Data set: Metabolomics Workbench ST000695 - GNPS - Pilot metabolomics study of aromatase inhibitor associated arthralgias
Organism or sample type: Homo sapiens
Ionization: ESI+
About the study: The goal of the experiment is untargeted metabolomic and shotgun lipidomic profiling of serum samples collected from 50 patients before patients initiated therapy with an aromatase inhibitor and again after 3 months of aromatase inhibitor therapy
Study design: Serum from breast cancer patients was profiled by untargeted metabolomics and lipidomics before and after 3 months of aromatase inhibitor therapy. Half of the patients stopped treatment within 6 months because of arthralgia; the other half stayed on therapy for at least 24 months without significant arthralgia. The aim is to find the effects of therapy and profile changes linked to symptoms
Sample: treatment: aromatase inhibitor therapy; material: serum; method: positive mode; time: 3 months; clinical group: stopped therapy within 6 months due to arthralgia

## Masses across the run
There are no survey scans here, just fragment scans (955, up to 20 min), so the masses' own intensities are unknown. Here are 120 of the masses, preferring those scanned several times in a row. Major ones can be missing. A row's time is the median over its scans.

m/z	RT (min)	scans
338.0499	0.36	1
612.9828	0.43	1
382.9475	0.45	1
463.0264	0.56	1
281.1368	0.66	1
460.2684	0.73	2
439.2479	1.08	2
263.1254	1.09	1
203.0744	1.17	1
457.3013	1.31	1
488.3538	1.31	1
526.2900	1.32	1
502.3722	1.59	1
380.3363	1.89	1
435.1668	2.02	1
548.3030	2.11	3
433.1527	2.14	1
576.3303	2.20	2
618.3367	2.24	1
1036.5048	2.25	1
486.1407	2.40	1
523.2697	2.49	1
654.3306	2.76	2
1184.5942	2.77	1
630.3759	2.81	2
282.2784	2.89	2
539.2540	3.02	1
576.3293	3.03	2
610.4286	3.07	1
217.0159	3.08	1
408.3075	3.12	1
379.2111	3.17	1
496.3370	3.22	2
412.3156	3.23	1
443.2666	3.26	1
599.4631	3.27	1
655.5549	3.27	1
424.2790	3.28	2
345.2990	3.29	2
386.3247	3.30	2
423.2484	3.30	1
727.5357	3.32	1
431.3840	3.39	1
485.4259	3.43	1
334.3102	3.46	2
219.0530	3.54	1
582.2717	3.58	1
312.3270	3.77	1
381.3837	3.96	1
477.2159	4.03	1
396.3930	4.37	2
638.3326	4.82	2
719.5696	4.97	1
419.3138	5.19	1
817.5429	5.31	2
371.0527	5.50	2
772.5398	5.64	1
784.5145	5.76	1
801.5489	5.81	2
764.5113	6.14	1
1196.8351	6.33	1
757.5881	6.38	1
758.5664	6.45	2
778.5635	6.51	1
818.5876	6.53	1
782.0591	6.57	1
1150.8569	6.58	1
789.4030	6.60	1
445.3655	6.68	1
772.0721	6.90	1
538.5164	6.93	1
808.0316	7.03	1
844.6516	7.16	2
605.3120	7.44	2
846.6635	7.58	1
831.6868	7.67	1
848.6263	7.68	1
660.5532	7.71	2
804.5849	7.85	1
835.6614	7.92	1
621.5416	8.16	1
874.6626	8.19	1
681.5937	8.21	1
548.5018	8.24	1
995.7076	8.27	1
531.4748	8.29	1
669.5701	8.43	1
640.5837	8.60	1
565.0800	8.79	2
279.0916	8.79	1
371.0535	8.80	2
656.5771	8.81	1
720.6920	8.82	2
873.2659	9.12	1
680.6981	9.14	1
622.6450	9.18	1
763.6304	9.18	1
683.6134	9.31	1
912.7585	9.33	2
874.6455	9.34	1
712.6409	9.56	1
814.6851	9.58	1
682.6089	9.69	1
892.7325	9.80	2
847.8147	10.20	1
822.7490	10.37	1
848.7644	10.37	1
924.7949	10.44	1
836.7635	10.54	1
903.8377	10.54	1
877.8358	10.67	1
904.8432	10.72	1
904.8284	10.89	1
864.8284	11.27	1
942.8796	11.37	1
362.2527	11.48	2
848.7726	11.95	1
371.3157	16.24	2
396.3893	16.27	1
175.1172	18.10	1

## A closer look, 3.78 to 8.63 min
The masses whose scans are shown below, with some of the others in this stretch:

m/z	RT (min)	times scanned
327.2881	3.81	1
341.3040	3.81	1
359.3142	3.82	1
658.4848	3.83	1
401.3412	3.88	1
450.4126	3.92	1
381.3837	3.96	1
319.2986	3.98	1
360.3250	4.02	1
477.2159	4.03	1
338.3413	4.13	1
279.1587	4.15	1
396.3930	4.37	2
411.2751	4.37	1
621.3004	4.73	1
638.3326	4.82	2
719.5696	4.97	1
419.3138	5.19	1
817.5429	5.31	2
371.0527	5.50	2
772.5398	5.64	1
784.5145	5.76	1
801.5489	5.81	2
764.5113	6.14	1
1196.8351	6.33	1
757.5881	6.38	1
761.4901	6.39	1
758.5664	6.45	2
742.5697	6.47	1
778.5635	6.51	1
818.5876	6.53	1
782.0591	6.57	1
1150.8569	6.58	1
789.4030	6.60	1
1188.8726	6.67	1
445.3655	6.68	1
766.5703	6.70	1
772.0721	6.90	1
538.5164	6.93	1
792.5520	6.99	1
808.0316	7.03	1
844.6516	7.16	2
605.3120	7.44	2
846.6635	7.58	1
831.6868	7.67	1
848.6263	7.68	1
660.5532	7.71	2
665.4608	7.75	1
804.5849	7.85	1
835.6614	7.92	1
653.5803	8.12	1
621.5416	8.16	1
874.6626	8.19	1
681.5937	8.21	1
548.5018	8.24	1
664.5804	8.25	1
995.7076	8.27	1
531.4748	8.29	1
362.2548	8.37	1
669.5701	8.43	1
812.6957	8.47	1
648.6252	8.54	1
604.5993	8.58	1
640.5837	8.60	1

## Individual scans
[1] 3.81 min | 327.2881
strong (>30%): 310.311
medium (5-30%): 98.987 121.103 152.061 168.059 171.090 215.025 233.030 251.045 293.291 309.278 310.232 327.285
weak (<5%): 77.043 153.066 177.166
Best ion formula, uncertain: C20H39O3+. This spectrum alone may not be enough to confirm it.

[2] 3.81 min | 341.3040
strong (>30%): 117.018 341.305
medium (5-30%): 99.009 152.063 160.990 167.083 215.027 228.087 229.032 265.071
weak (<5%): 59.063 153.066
Best ion formula, uncertain: C21H41O3+. This scan alone may not settle the call.

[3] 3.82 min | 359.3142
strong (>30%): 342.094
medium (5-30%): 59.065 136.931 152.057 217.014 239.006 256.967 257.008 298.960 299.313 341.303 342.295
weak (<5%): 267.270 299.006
Best ion formula, uncertain: C21H43O4+.

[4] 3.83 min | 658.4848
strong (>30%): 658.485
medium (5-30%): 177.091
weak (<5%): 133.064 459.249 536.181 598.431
Ranked ion formulas (unconfirmed): C36H68NO9+ 0.30.

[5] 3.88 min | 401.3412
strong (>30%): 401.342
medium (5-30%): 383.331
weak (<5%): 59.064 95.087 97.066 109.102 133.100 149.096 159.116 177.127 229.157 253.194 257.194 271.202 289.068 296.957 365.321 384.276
Ion formula C27H45O2+; adduct and structure open. This scan alone may not settle the call.
Assigned peaks:
- 401.342 precursor
- 383.331 C27H43O+ (H2O lost)
- 365.321 C27H41+ (2 H2O lost)
- 229.157 C16H21O+ (C11H24O lost)
- 177.127 C12H17O+
- 159.116 C12H15+
- 149.096 C10H13O+
- 109.102 C8H13+
- 97.066 C6H9O+
Possible structures (probability):
- alfacalcidol, C=C1C(=CC=C2CCCC3(C)C2CCC3C(C)CCCC(C)C)CC(O)CC1O as [M+H]+, p=0.24
- 7-Dehydrocholesterol 5,6-oxide, CC(C)CCCC(C)C1CCC2C3=CC4OC45CC(O)CCC5(C)C3CCC21C as [M+H]+, p=0.10
- cholestan-6-oxo-3,5-diol (LMST01010126), CC(C)CCCC(C)C1CCC2C3CC(=O)C4(O)CC(O)CCC4(C)C3CCC12C as [M+H-H2O]+, p=0.07
- Cholesta-5,7-diene-1,3-diol, CC(C)CCCC(C)C1CCC2C3=CC=C4CC(O)CC(O)C4(C)C3CCC21C as [M+H]+, p=0.05
- not listed, p=0.54

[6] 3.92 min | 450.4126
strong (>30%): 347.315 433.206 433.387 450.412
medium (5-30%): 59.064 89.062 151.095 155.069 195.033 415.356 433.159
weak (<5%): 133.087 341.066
Ion C25H56NO5+, likely [M+NH4]+ of C25H52O5; structure open.
Assigned peaks:
- 450.412 precursor
- 433.387 C25H53O5+ (NH3 lost)
- 347.315 C20H43O4+ (C5H13NO lost)
- 151.095 C6H15O4+

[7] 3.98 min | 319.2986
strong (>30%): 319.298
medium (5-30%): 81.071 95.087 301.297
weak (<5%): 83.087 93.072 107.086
Ion formula C22H39O+; adduct and structure open. This scan alone may not settle the call.

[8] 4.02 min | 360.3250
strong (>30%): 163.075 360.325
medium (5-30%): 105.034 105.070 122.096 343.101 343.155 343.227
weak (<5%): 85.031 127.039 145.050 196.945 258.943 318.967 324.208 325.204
Ion formula C24H42NO+; adduct and structure open.

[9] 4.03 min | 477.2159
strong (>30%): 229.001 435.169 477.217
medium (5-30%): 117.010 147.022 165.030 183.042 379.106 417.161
Best ion formula, uncertain: C22H39O7P2+. Likely class: Benzene and substituted derivatives.
Assigned peaks:
- 477.217 precursor
- 435.169 C19H33O7P2+ (C3H6 lost)
- 417.161 C19H31O6P2+ (C3H8O lost)
- 379.106 C15H25O7P2+ (C7H14 lost)
- 229.001 C5H11O6P2+
- 165.030 C5H10O4P+
- 147.022 C5H8O3P+

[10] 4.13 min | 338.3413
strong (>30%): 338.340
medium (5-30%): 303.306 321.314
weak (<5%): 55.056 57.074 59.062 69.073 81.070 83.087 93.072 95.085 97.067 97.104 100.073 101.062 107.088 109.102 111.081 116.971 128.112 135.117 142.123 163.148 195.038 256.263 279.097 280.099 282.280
Ion C22H44NO+, likely [M+H]+ of C22H43NO; structure open.
Assigned peaks:
- 338.340 precursor
- 321.314 C22H41O+ (NH3 lost)
- 303.306 C22H39+ (H2O + NH3 lost)
- 282.280 C18H36NO+ (C4H8 lost)
- 256.263 C16H34NO+ (C6H10 lost)
- 163.148 C12H19+
- 142.123 C8H16NO+ (C14H28 lost)
- 135.117 C10H15+
- 111.081 C7H11O+
- 109.102 C8H13+
- 95.085 C7H11+
- 81.070 C6H9+

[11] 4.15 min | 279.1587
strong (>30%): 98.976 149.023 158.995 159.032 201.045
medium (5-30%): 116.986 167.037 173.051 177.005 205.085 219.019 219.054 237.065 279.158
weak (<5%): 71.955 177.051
Reads as calcium adduct ion (CaC10H27N2O4+).

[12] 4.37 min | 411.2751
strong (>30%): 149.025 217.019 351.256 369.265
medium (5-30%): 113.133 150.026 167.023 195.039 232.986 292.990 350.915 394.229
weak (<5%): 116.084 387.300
Precursor loses C2H4O2 to 351.256. Low-mass fragments fit 113.133 C8H17+.

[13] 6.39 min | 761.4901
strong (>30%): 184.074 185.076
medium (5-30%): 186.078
Best ion formula, uncertain: C41H72NNaO8P+. The selected precursor is its M+1 isotope peak.

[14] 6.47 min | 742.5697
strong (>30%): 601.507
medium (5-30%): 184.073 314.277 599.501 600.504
Ion C42H81NO7P+, likely [M+H]+ of C42H80NO7P; structure open. Likely class: Glycerophospholipids. This scan alone may not settle the call.
Assigned peaks:
- 599.501 C39H67O4+
- 184.073 C5H15NO4P+

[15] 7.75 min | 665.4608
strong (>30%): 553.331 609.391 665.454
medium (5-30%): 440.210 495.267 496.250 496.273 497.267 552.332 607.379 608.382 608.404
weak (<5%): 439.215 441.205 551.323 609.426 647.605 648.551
Best ion formula, uncertain: C42H64O4P+. The selected precursor is its M+2 isotope peak.

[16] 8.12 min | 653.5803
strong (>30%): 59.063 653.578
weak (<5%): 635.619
Ion formula C39H77N2O5+; adduct and structure open. This ion alone may not settle the call.

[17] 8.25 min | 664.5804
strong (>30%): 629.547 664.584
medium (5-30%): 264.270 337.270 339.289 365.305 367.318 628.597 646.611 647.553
Best ion formula, uncertain: C41H78NO5+. This scan alone may not settle the call.
Assigned peaks:
- 664.584 precursor
- 629.547 C41H73O4+ (H2O + NH3 lost)
- 365.305 C23H41O3+
- 339.289 C21H39O3+
- 264.270 C18H34N+

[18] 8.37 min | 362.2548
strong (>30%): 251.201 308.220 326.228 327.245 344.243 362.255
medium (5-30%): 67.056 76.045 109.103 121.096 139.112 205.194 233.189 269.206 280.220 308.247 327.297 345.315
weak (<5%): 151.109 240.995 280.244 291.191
Low-mass fragments fit 139.112 C9H15O+, 121.096 C4H13N2O2+.

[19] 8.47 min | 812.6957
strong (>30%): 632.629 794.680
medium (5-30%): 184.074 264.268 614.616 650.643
Ion formula C48H94NO8+; adduct and structure open.

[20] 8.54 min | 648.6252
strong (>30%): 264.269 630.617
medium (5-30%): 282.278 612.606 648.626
[M+H]+ of Cer 18:1;O2/24:1, C42H81NO3 (rule-based lipid annotation).
Assigned peaks:
- 648.626 precursor
- 630.617 C42H80NO2+ (H2O lost)
- 612.606 C42H78NO+ (2 H2O lost)
- 282.278 C18H36NO+
- 264.269 C18H34N+

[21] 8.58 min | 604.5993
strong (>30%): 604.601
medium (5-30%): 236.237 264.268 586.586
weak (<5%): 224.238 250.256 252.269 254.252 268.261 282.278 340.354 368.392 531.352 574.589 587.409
Ion formula C40H78NO2+; adduct and structure open. Likely class: Sphingolipids.
Assigned peaks:
- 604.601 precursor
- 574.589 C39H76NO+ (CH2O lost)
- 282.278 C18H36NO+
- 264.268 C18H34N+
- 252.269 C17H34N+
- 236.237 C16H30N+
- 224.238 C15H30N+

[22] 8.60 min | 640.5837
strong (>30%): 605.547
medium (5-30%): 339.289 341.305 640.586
Ion C39H78NO5+, likely [M+NH4]+ of C39H74O5; structure open. Likely class: Glycerolipids.
Assigned peaks:
- 640.586 precursor
- 605.547 C39H73O4+ (H2O + NH3 lost)
- 341.305 C21H41O3+
- 339.289 C21H39O3+

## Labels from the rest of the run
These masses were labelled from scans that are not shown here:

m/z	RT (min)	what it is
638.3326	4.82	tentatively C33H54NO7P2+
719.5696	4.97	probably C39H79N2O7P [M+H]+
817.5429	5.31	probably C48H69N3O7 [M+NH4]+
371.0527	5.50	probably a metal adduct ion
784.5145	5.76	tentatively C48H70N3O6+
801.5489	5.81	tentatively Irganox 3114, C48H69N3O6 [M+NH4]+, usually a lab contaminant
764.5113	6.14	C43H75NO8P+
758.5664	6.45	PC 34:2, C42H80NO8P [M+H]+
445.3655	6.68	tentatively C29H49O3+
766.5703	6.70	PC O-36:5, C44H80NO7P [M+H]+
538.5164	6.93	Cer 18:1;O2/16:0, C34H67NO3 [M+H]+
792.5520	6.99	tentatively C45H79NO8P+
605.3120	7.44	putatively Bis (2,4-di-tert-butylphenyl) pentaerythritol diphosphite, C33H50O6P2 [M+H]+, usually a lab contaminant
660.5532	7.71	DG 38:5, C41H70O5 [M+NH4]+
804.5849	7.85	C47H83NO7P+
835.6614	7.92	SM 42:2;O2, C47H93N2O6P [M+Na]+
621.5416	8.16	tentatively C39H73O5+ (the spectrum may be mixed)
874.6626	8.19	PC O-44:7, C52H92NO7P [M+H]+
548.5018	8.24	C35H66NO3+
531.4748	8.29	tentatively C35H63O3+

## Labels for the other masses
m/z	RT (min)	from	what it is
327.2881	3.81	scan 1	tentatively C20H39O3+
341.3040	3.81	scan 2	tentatively C21H41O3+
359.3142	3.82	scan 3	tentatively C21H43O4+
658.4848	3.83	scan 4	not assigned
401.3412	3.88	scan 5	probably C27H45O2+
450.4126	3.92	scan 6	probably C25H52O5 [M+NH4]+
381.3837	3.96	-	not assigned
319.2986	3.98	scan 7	probably C22H39O+
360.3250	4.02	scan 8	probably C24H42NO+
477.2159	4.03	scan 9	tentatively C22H39O7P2+
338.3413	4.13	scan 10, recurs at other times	probably C22H43NO [M+H]+ (perhaps background, or a peak's tail)
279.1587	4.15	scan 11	probably a calcium adduct ion
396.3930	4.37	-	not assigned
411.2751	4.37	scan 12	not assigned
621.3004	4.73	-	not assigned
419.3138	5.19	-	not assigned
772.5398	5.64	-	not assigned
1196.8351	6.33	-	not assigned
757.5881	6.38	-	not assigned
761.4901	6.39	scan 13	perhaps an isotope peak of C41H72NNaO8P+
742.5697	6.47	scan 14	probably C42H80NO7P [M+H]+
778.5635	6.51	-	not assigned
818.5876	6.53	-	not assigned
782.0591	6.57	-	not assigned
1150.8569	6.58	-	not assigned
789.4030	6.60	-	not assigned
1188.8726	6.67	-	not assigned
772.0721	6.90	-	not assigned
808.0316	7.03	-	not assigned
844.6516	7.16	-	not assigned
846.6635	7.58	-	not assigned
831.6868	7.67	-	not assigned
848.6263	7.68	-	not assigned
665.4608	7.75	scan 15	perhaps an isotope peak of C42H64O4P+
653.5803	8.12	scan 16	probably C39H77N2O5+
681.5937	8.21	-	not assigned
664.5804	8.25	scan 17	tentatively C41H78NO5+
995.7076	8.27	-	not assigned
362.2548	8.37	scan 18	not assigned
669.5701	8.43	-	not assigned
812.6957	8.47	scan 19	probably C48H94NO8+
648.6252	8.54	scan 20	Cer 18:1;O2/24:1, C42H81NO3 [M+H]+
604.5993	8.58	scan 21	C40H78NO2+
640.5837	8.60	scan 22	probably C39H74O5 [M+NH4]+